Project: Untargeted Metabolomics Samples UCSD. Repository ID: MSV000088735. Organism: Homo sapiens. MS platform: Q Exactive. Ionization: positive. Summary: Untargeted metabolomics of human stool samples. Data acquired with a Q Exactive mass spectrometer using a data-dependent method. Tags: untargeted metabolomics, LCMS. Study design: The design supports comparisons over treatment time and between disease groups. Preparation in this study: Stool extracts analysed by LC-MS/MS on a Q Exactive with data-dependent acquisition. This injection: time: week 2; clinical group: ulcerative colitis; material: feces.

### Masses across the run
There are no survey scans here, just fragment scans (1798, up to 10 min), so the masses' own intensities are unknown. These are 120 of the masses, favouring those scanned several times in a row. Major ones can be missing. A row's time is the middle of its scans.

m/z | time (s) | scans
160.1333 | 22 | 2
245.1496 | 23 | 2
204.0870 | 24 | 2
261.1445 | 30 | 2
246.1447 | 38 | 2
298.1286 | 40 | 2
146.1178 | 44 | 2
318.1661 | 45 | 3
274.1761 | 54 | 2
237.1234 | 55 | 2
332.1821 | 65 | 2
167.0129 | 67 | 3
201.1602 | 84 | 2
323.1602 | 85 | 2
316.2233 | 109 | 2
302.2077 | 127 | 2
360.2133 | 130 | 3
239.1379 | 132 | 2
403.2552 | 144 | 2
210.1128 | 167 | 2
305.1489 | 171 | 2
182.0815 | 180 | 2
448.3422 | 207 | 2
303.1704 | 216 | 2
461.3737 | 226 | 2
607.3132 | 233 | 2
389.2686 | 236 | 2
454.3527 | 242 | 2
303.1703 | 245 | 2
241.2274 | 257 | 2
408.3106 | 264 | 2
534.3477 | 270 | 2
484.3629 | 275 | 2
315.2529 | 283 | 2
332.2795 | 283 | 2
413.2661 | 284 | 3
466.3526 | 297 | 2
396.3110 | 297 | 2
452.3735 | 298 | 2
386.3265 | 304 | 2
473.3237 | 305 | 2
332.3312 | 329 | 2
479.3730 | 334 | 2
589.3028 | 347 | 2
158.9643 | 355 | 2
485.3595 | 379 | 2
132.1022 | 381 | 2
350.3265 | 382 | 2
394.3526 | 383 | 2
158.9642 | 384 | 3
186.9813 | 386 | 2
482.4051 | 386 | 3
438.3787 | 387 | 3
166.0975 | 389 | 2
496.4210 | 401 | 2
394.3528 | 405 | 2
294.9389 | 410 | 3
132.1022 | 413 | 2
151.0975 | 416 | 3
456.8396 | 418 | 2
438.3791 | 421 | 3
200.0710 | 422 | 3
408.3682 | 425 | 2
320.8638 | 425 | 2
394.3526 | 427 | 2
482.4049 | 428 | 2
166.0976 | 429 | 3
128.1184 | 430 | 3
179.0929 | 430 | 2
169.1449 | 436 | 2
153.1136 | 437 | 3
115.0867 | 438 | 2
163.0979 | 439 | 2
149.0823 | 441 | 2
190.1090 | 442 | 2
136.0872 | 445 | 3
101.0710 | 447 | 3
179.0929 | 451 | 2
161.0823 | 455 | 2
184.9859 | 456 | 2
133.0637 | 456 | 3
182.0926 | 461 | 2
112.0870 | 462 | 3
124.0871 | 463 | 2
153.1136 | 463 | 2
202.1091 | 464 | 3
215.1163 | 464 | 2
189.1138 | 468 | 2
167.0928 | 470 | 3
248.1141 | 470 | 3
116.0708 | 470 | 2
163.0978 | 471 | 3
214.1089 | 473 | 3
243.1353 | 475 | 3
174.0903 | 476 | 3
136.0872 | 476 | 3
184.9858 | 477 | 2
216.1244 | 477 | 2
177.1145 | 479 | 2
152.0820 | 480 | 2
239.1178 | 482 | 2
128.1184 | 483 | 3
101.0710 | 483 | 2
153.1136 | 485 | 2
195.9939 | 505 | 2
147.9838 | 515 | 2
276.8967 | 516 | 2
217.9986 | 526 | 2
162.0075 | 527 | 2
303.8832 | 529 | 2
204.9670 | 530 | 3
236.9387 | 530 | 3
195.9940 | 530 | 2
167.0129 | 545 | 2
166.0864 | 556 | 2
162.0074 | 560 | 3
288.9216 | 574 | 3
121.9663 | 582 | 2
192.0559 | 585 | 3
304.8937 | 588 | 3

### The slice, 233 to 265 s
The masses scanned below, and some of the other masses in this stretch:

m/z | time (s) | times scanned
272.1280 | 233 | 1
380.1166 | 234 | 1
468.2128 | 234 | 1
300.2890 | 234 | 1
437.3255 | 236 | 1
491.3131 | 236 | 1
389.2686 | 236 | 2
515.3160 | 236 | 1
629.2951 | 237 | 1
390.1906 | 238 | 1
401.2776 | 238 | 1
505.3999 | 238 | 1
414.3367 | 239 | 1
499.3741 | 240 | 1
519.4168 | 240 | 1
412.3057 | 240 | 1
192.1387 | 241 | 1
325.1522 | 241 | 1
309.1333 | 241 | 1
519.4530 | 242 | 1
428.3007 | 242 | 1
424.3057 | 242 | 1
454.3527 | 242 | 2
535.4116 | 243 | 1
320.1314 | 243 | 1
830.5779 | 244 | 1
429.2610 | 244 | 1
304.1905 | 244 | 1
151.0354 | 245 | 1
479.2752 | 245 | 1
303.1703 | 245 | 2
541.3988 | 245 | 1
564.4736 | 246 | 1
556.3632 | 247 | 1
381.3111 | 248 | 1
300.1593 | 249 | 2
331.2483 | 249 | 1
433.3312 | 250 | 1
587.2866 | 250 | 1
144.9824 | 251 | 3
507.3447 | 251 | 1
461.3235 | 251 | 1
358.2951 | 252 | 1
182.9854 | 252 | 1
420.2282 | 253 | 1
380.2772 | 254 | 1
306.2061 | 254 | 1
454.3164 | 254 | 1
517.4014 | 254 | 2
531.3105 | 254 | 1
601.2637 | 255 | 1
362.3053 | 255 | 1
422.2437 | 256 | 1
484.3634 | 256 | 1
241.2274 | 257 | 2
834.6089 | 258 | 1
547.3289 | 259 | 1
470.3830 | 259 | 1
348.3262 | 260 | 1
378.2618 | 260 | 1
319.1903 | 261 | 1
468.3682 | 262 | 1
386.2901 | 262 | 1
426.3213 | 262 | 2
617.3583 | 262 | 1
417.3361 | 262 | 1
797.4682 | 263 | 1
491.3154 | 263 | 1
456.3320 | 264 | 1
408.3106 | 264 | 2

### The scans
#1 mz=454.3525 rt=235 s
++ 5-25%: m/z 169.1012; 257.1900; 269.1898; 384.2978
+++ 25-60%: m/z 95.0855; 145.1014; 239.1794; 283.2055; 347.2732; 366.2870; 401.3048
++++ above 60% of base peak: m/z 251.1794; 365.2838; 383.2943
C26H48NO5+; most likely C26H44O5 as [M+NH4]+. No structure assigned. Confidence 0.90. Class: Steroids and steroid derivatives.
Annotated peaks: 401.3048 C26H41O3+ loss of 2 H2O + NH3; 383.2943 C26H39O2+; 365.2838 C26H37O+; 239.1794 C18H23+; 169.1012 C13H13+; 145.1014 C11H13+; 95.0855 C7H11+

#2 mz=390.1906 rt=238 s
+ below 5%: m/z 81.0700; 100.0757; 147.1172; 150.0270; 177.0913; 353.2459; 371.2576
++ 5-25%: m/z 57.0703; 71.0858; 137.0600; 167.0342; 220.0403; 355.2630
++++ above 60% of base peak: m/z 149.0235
Best ion formula, uncertain: C21H28NO6+. Confidence 0.84.
Annotated peaks: 167.0342 C8H7O4+; 149.0235 C8H5O3+; 137.0600 C8H9O2+; 100.0757 C5H10NO+; 71.0858 C5H11+; 57.0703 C4H9+

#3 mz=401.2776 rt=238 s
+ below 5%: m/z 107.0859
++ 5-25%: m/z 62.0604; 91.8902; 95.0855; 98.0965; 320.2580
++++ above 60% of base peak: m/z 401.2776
Composition C22H38N2NaO3+; not identified further. This scan alone may not settle the call. Confidence 0.92.
Annotated peaks: 401.2776 C22H38N2NaO3+ (precursor); 320.2580 C20H34NO2+ loss of C2H4NNaO; 107.0859 C8H11+; 98.0965 C6H12N+; 95.0855 C7H11+; 62.0604 C2H8NO+
Possible structures for C22H38N2O3 [M+Na]+ (probability): CC(=O)NC1CCC2(C)CCC(C(C)C(=O)NC3CCCC3)C(O)C2C1C: 0.15; CC(=O)NC1CCC2(C)CCC(C(C)C(=O)N3CCCCC3)C(O)C2C1C: 0.09; CC(C)NC(=O)C(C)C1CCC2(C)CCC(NC(=O)C3CC3)C(C)C2C1O: 0.08; CC1(C)CC2(CC(C)(C)N1)OC1(C=CCC(O)CCCCCCC1)NC2=O (in silico): 0.08; other: 0.60

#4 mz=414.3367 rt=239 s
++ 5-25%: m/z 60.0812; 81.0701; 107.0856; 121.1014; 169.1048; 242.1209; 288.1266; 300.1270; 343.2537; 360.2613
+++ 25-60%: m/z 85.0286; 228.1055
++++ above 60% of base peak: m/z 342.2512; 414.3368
Best ion formula, uncertain: C27H44NO2+.

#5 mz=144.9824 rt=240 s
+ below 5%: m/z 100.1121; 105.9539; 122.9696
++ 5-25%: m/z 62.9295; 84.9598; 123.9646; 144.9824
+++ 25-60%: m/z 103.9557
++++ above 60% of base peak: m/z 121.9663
Reads as inorganic or metal-containing ion. Confidence 0.80.

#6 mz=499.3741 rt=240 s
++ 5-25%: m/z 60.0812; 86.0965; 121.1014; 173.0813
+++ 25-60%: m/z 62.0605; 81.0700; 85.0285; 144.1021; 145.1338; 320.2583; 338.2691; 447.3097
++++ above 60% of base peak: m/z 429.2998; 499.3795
Tentative formulas, best first: C27H51N2O6+, score 0.55. If C27H51N2O6+: assigned product ions: 338.2691 C20H36NO3+, 320.2583 C20H34NO2+, 173.0813 C8H13O4+, 145.1338 C7H17N2O+, 144.1021 C7H14NO2+, 121.1014 C9H13+, 86.0965 C5H12N+, 85.0285 C4H5O2+, 81.0700 C6H9+, 62.0605 C2H8NO+, 60.0812 C3H10N+. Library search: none.

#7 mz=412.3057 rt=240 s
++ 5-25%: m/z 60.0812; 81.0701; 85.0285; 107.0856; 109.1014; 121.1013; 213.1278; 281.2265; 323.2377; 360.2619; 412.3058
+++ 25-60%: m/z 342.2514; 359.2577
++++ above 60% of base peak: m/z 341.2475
Tentatively Norcholic acid, CC(CC(=O)O)C1CCC2C3C(O)CC4CC(O)CCC4(C)C3CC(O)C12C (C23H38O5, [M+NH4]+). Confidence 0.51.
Annotated peaks: 412.3058 C23H42NO5+ (precursor); 359.2577 C23H35O3+ loss of 2 H2O + NH3; 341.2475 C23H33O2+; 323.2377 C23H31O+; 281.2265 C21H29+; 213.1278 C15H17O+; 121.1013 C9H13+; 109.1014 C8H13+; 107.0856 C8H11+; 85.0285 C4H5O2+; 81.0701 C6H9+
Possible structures for C23H38O5 [M+NH4]+ (probability): Norcholic acid, CC(CC(=O)O)C1CCC2C3C(O)CC4CC(O)CCC4(C)C3CC(O)C12C: 0.51; CC(CCC(=O)O)C1CCC2C1C(O)CC1C2C(O)CC2CC(O)CCC21C: 0.08; CC(CCC(=O)O)C1CCC2C3C(O)CC4CC(O)CCC4C3CC(O)C12C: 0.05; Noravicholic acid, CC(CC(=O)O)C1C(O)CC2C3C(O)CC4CC(O)CCC4(C)C3CCC21C: 0.04; CC(CCC(=O)O)C1C(O)CC2C1CCC1C2C(O)CC2CC(O)CCC21C: 0.04; other: 0.28

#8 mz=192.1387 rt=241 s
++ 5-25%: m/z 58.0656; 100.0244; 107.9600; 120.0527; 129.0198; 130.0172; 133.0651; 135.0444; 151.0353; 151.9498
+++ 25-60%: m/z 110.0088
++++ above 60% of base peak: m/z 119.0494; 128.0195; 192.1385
Composition C12H18NO+; not identified further.

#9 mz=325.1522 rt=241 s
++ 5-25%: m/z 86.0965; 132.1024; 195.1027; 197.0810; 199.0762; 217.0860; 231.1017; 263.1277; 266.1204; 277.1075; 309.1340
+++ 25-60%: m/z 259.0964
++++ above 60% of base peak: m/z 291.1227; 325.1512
C17H22N2NaO3+; most likely C17H22N2O3 as [M+Na]+. No structure assigned. Another ion of the same compound would help confirm this. Confidence 0.87.
Annotated peaks: 325.1512 C17H22N2NaO3+ (precursor); 309.1340 C17H20NNaO3+•; 263.1277 C16H18NNaO+•; 231.1017 C14H15O3+ loss of C3H7N2Na; 217.0860 C13H13O3+ loss of C4H9N2Na; 199.0762 C13H11O2+ loss of C4H11N2NaO; 197.0810 C11H12NNaO+•; 195.1027 C11H15O3+ loss of C6H7N2Na; 132.1024 C6H14NO2+ loss of C11H8NNaO; 86.0965 C5H12N+

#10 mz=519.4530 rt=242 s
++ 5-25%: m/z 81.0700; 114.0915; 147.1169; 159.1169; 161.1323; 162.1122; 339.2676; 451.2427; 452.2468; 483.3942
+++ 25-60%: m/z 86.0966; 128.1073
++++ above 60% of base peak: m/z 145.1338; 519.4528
Fragments with one fitting formula: 161.1323 C12H17+, 159.1169 C12H15+, 147.1169 C11H15+, 145.1338 C7H17N2O+, 128.1073 C7H14NO+, 114.0915 C6H12NO+, 86.0966 C5H12N+, 81.0700 C6H9+. Tentative formulas, best first: C32H59N2O3+, score 0.30. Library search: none.

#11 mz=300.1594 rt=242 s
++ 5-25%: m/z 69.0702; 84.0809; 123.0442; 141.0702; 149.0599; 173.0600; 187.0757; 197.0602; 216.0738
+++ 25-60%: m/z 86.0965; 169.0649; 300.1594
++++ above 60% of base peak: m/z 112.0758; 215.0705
Tentatively O=C(C=CC=CC=Cc1ccc(O)c(O)c1)N1CCCCC1 (C18H21NO3, [M+H]+). Confidence 0.56.
Annotated peaks: 300.1594 C18H22NO3+ (precursor); 215.0705 C13H11O3+ loss of C5H11N; 197.0602 C13H9O2+ loss of C5H13NO; 187.0757 C12H11O2+ loss of C6H11NO; 173.0600 C11H9O2+ loss of C7H13NO; 169.0649 C12H9O+ loss of C6H13NO2; 149.0599 C9H9O2+ loss of C9H13NO; 141.0702 C11H9+ loss of C7H13NO3; 123.0442 C7H7O2+ loss of C11H15NO; 112.0758 C6H10NO+ loss of C12H12O2; 86.0965 C5H12N+; 84.0809 C5H10N+; 69.0702 C5H9+
Possible structures for C18H21NO3 [M+H]+ (probability): O=C(C=CC=CC=Cc1ccc(O)c(O)c1)N1CCCCC1: 0.56; other: 0.44

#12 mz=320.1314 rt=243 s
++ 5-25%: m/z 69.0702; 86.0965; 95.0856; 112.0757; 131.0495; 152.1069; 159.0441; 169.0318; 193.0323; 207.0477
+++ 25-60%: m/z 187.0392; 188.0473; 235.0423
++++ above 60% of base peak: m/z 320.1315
C17H22NO3S+; most likely C17H21NO3S as [M+H]+. No structure assigned. Confidence 0.95.
Annotated peaks: 320.1315 C17H22NO3S+ (precursor); 235.0423 C12H11O3S+ loss of C5H11N; 207.0477 C11H11O2S+ loss of C6H11NO; 193.0323 C10H9O2S+ loss of C7H13NO; 188.0473 C11H8O3+•; 187.0392 C11H7O3+ loss of C6H15NS; 169.0318 C8H9O2S+ loss of C9H13NO; 159.0441 C10H7O2+ loss of C7H15NOS; 152.1069 C9H14NO+ loss of C8H8O2S; 131.0495 C9H7O+ loss of C8H15NO2S; 112.0757 C6H10NO+; 95.0856 C7H11+; 86.0965 C5H12N+; 69.0702 C5H9+

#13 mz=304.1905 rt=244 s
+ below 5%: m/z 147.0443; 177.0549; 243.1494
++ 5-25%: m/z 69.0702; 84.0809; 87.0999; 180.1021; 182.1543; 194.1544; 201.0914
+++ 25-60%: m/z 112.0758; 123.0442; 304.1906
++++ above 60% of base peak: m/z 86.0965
Composition C18H26NO3+; not identified further. Confidence 1.00.
Annotated peaks: 304.1906 C18H26NO3+ (precursor); 201.0914 C13H13O2+ loss of C5H13NO; 194.1544 C12H20NO+ loss of C6H6O2; 182.1543 C11H20NO+ loss of C7H6O2; 180.1021 C10H14NO2+ loss of C8H12O; 177.0549 C10H9O3+ loss of C8H17N; 123.0442 C7H7O2+ loss of C11H19NO; 112.0758 C6H10NO+ loss of C12H16O2; 86.0965 C5H12N+; 84.0809 C5H10N+; 69.0702 C5H9+

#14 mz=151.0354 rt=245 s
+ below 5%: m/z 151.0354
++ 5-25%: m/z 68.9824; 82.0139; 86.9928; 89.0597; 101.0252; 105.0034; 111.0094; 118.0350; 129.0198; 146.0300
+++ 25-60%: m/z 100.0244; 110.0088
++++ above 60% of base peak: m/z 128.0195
Likely magnesium adduct ion: MgC5H7N2O2+. Confidence 0.79.

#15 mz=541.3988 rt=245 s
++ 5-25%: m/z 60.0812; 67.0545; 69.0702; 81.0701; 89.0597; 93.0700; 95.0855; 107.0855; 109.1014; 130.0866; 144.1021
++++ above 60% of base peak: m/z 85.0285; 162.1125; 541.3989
Fragments with one fitting formula: 162.1125 C7H16NO3+, 144.1021 C7H14NO2+, 130.0866 C6H12NO2+, 109.1014 C8H13+, 107.0855 C8H11+, 95.0855 C7H11+, 93.0700 C7H9+, 89.0597 C4H9O2+, 85.0285 C4H5O2+, 81.0701 C6H9+, 69.0702 C5H9+, 67.0545 C5H7+, 60.0812 C3H10N+. Tentative formulas, best first: C33H53N2O4+, score 0.23. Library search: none.

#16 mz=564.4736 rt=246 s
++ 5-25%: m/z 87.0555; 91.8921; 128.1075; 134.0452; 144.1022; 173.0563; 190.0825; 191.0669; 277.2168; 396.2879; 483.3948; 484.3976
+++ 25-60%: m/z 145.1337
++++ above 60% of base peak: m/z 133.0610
Fragments with one fitting formula: 173.0563 C6H9N2O4+, 145.1337 C7H17N2O+, 144.1022 C7H14NO2+, 128.1075 C7H14NO+, 87.0555 C3H7N2O+. Tentative formulas, best first: C33H62N3O4+, score 0.18. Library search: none.

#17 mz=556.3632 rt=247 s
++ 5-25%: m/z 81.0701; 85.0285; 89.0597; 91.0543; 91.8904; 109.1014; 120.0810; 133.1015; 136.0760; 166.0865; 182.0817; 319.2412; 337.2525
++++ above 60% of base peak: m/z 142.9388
Fragments with one fitting formula: 166.0865 C9H12NO2+, 136.0760 C8H10NO+, 133.1015 C10H13+, 120.0810 C8H10N+, 109.1014 C8H13+, 91.0543 C7H7+, 89.0597 C4H9O2+, 85.0285 C4H5O2+, 81.0701 C6H9+. No confident formula. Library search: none.

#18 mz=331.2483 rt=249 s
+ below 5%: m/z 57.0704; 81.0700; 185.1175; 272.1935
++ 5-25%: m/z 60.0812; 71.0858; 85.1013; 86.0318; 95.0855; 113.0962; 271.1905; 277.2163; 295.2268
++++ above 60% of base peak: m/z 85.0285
C18H35O5+; most likely C18H34O5 as [M+H]+. No structure assigned. Confidence 0.86.
Annotated peaks: 295.2268 C18H31O3+ loss of 2 H2O; 277.2163 C18H29O2+ loss of 3 H2O; 271.1905 C15H27O4+ loss of C3H8O; 185.1175 C10H17O3+ loss of C8H18O2; 113.0962 C7H13O+; 95.0855 C7H11+; 85.1013 C6H13+; 85.0285 C4H5O2+; 71.0858 C5H11+

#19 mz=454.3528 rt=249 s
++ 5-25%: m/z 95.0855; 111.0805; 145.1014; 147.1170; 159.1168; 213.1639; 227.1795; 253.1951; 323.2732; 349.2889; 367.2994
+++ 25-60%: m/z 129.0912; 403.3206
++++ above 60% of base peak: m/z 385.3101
Best ion formula, uncertain: C26H48NO5+.

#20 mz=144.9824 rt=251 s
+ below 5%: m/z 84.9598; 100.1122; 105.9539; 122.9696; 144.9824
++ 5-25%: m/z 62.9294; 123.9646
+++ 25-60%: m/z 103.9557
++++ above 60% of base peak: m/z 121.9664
Reads as inorganic or metal-containing ion. Confidence 0.80.

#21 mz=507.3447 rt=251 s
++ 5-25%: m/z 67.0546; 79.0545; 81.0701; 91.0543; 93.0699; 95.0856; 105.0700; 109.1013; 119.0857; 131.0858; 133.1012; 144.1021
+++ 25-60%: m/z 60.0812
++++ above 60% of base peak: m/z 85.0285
[M+H]+ of C28H46N2O6; probably Asn-UDCA, CC(CCC(=O)NC(CC(N)=O)C(=O)O)C1CCC2C3C(O)CC4CC(O)CCC4(C)C3CCC12C or a near isomer. This scan alone may not settle the call. Confidence 0.70.
Annotated peaks: 144.1021 C7H14NO2+; 133.1012 C10H13+; 131.0858 C10H11+; 119.0857 C9H11+; 109.1013 C8H13+; 105.0700 C8H9+; 95.0856 C7H11+; 93.0699 C7H9+; 91.0543 C7H7+; 85.0285 C4H5O2+; 81.0701 C6H9+; 79.0545 C6H7+; 67.0546 C5H7+; 60.0812 C3H10N+

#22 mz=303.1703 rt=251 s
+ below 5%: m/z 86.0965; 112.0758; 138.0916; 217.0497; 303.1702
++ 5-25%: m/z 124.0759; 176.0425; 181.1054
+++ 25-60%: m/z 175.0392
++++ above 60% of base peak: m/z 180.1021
Appears at about the same time as scan 9, and the two masses fit one molecule, C17H22N2O3, as [M+Na]+ there and [M+H]+ here. So this ion is probably C17H23N2O3+.
Annotated peaks: 303.1702 C17H23N2O3+ (precursor); 180.1021 C10H14NO2+ loss of C7H9NO; 175.0392 C10H7O3+ loss of C7H16N2; 124.0759 C7H10NO+ loss of C10H13NO2
Possible structures for C17H19NO3 [M+NH4]+ (probability): Piperine, O=C(C=CC=Cc1ccc2c(c1)OCO2)N1CCCCC1: 0.21; other: 0.79

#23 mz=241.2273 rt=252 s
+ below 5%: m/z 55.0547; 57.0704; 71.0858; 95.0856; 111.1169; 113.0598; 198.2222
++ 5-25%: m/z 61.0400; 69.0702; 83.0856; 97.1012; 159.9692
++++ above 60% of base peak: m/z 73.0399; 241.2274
C14H29N2O+; most likely C14H28N2O as [M+H]+. No structure assigned. Confidence 0.89.
Annotated peaks: 241.2274 C14H29N2O+ (precursor); 198.2222 C13H28N+ loss of HNCO; 111.1169 C8H15+ loss of C6H14N2O; 97.1012 C7H13+ loss of C7H16N2O; 95.0856 C7H11+ loss of C7H18N2O; 83.0856 C6H11+ loss of C8H18N2O; 73.0399 C2H5N2O+ loss of C12H24; 69.0702 C5H9+ loss of C9H20N2O; 57.0704 C4H9+ loss of C10H20N2O; 55.0547 C4H7+ loss of C10H22N2O
Possible structures for C14H28N2O [M+H]+ (probability): 4-undecylimidazolidin-2-one, CCCCCCCCCCCC1CNC(=O)N1: 0.08; 5,5-dipentyl-1,3-diazinan-2-one, CCCCCC1(CCCCC)CNC(=O)NC1: 0.07; 4,5,6-tri(propan-2-yl)-1,3-diazepan-2-one, CC(C)C1CNC(=O)NC(C(C)C)C1C(C)C: 0.04; CCCCCC1(CCCCC)CCNC(=O)N1 (in silico): 0.03; other: 0.78

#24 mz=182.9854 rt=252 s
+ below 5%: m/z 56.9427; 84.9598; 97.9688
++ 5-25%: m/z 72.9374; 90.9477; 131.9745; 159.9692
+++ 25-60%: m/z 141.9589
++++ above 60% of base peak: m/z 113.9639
Reads as inorganic or metal-containing ion. Confidence 0.80.

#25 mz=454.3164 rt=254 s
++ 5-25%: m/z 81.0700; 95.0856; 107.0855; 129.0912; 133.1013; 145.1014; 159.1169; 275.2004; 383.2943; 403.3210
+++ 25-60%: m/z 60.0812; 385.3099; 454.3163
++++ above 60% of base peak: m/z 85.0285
Lipid: CAR 18:3;O2 (C25H43NO6, [M+H]+). Only the carbons, unsaturation and extra oxygens of the chain are known.
Annotated peaks: 454.3163 C25H44NO6+ (precursor); 275.2004 C18H27O2+ loss of C7H17NO4; 159.1169 C12H15+; 145.1014 C11H13+; 133.1013 C10H13+; 129.0912 C7H13O2+; 107.0855 C8H11+; 95.0856 C7H11+; 85.0285 C4H5O2+; 81.0700 C6H9+; 60.0812 C3H10N+

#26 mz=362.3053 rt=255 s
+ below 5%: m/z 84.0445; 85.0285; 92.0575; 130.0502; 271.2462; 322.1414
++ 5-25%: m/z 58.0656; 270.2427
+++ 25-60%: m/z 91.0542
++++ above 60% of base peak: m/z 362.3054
Composition C23H40NO2+; not identified further. Confidence 1.00. Class: Benzene and substituted derivatives.
Annotated peaks: 362.3054 C23H40NO2+ (precursor); 270.2427 C16H32NO2+ loss of C7H8; 91.0542 C7H7+; 58.0656 C3H8N+

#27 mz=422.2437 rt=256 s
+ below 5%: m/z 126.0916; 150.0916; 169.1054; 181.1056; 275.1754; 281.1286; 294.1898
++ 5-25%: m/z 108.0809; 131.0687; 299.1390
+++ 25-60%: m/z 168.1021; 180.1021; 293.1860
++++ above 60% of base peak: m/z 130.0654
C25H32N3O3+; most likely C25H31N3O3 as [M+H]+. No structure assigned. Confidence 0.90.
Annotated peaks: 299.1390 C17H19N2O3+ loss of C8H13N; 293.1860 C16H25N2O3+ loss of C9H7N; 180.1021 C10H14NO2+; 168.1021 C9H14NO2+; 150.0916 C9H12NO+; 130.0654 C9H8N+; 108.0809 C7H10N+

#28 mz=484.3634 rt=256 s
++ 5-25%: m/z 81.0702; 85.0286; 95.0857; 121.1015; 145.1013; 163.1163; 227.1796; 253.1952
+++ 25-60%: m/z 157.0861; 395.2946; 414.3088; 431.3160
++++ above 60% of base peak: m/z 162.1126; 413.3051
Best ion formula, uncertain: C27H50NO6+. Confidence 0.83.
Annotated peaks: 431.3160 C27H43O4+ loss of 2 H2O + NH3; 413.3051 C27H41O3+; 395.2946 C27H39O2+; 253.1952 C19H25+; 227.1796 C17H23+; 162.1126 C7H16NO3+; 157.0861 C8H13O3+; 145.1013 C11H13+; 121.1015 C9H13+; 95.0857 C7H11+; 85.0286 C4H5O2+; 81.0702 C6H9+

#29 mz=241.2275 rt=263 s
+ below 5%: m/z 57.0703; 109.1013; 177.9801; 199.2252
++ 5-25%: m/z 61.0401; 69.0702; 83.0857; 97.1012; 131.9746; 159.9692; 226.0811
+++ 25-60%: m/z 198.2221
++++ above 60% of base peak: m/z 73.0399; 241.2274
C14H29N2O+; most likely C14H28N2O as [M+H]+. No structure assigned. Confidence 0.90.
Annotated peaks: 241.2274 C14H29N2O+ (precursor); 198.2221 C13H28N+ loss of HNCO; 109.1013 C8H13+ loss of C6H16N2O; 97.1012 C7H13+ loss of C7H16N2O; 83.0857 C6H11+ loss of C8H18N2O; 73.0399 C2H5N2O+ loss of C12H24; 69.0702 C5H9+ loss of C9H20N2O; 57.0703 C4H9+ loss of C10H20N2O
Possible structures for C14H28N2O [M+H]+ (probability): 5,5-dipentyl-1,3-diazinan-2-one, CCCCCC1(CCCCC)CNC(=O)NC1: 0.08; 4-undecylimidazolidin-2-one, CCCCCCCCCCCC1CNC(=O)N1: 0.08; other: 0.84

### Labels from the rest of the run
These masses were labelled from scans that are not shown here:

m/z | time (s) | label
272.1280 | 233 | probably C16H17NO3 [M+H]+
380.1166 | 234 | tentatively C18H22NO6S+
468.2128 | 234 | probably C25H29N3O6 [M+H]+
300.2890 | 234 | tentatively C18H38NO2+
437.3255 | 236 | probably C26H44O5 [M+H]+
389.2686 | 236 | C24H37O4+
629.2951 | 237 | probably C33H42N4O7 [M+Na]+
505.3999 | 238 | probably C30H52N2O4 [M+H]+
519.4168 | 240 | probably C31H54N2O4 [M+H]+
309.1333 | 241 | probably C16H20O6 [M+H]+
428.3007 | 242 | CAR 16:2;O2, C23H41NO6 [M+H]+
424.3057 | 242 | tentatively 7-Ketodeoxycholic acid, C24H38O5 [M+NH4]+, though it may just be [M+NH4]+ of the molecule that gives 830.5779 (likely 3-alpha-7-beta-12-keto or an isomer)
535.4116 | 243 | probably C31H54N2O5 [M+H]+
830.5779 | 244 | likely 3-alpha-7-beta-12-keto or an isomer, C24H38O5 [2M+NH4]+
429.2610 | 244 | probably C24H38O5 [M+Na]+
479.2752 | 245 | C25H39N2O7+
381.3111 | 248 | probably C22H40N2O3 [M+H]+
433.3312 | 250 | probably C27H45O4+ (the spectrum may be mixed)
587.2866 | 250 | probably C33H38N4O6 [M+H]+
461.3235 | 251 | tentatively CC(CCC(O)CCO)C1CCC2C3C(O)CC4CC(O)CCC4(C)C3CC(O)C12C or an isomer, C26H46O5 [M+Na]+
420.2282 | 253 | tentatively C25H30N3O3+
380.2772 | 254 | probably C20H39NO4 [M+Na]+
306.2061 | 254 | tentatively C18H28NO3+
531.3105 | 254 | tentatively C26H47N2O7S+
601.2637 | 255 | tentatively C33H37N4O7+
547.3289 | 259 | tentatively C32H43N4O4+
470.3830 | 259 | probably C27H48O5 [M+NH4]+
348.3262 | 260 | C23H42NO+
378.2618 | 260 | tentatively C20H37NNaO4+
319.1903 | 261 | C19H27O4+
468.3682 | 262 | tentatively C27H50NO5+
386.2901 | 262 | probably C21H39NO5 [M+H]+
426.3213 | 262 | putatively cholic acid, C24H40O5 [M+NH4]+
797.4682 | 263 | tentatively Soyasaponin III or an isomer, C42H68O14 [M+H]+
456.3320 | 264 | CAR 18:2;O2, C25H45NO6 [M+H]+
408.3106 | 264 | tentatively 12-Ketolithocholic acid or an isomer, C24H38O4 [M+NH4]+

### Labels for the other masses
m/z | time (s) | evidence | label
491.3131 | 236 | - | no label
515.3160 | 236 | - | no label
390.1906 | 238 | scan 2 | tentatively C21H28NO6+
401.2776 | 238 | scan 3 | probably C22H38N2NaO3+
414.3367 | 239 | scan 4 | tentatively C27H44NO2+
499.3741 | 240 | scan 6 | no label
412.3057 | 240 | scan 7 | tentatively Norcholic acid, C23H38O5 [M+NH4]+
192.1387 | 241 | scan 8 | probably C12H18NO+
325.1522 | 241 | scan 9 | probably C17H22N2O3 [M+Na]+
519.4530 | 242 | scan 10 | no label
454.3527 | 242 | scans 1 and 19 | probably C26H44O5 [M+NH4]+
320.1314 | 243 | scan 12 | probably C17H21NO3S [M+H]+
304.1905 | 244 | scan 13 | C18H26NO3+
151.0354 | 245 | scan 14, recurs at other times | probably a magnesium adduct ion (perhaps background, or a peak's tail)
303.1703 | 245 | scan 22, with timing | probably [M+H]+ of the molecule that gives 325.1522 (C17H22N2O3)
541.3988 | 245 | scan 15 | no label
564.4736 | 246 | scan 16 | no label
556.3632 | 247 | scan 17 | no label
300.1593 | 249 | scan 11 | tentatively O=C(C=CC=CC=Cc1ccc(O)c(O)c1)N1CCCCC1, C18H21NO3 [M+H]+
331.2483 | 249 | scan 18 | probably C18H34O5 [M+H]+
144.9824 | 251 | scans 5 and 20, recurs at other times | probably an inorganic or metal-containing ion (perhaps background, or a peak's tail)
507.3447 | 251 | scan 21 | likely Asn-UDCA or an isomer, C28H46N2O6 [M+H]+
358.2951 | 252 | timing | probably [M+H]+ of the molecule that gives 380.2772 (C20H39NO4)
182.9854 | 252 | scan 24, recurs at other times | probably an inorganic or metal-containing ion (perhaps background, or a peak's tail)
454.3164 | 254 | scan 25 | CAR 18:3;O2, C25H43NO6 [M+H]+
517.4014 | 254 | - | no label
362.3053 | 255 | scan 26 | C23H40NO2+
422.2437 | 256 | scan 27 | probably C25H31N3O3 [M+H]+
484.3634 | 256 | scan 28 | tentatively C27H50NO6+
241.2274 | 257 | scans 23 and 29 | probably C14H28N2O [M+H]+
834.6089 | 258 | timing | probably [2M+NH4]+ of the molecule that gives 426.3213 (putatively cholic acid)
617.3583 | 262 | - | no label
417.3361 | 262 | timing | probably [M+H-2H2O]+ of the molecule that gives 470.3830 (C27H48O5)
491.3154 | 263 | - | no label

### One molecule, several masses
- At 241 s, 2 masses probably come from one molecule, C17H22N2O3: 325.1522 [M+Na]+ and 303.1703 [M+H]+.
- At 254 s, 2 masses probably come from one molecule, C20H39NO4: 380.2772 [M+Na]+ and 358.2951 [M+H]+.
- At 259 s, 2 masses probably come from one molecule, C27H48O5: 470.3830 [M+NH4]+ and 417.3361 [M+H-2H2O]+.
- At 262 s, 2 masses probably come from one molecule, putatively cholic acid (C24H40O5): 426.3213 [M+NH4]+ and 834.6089 [2M+NH4]+.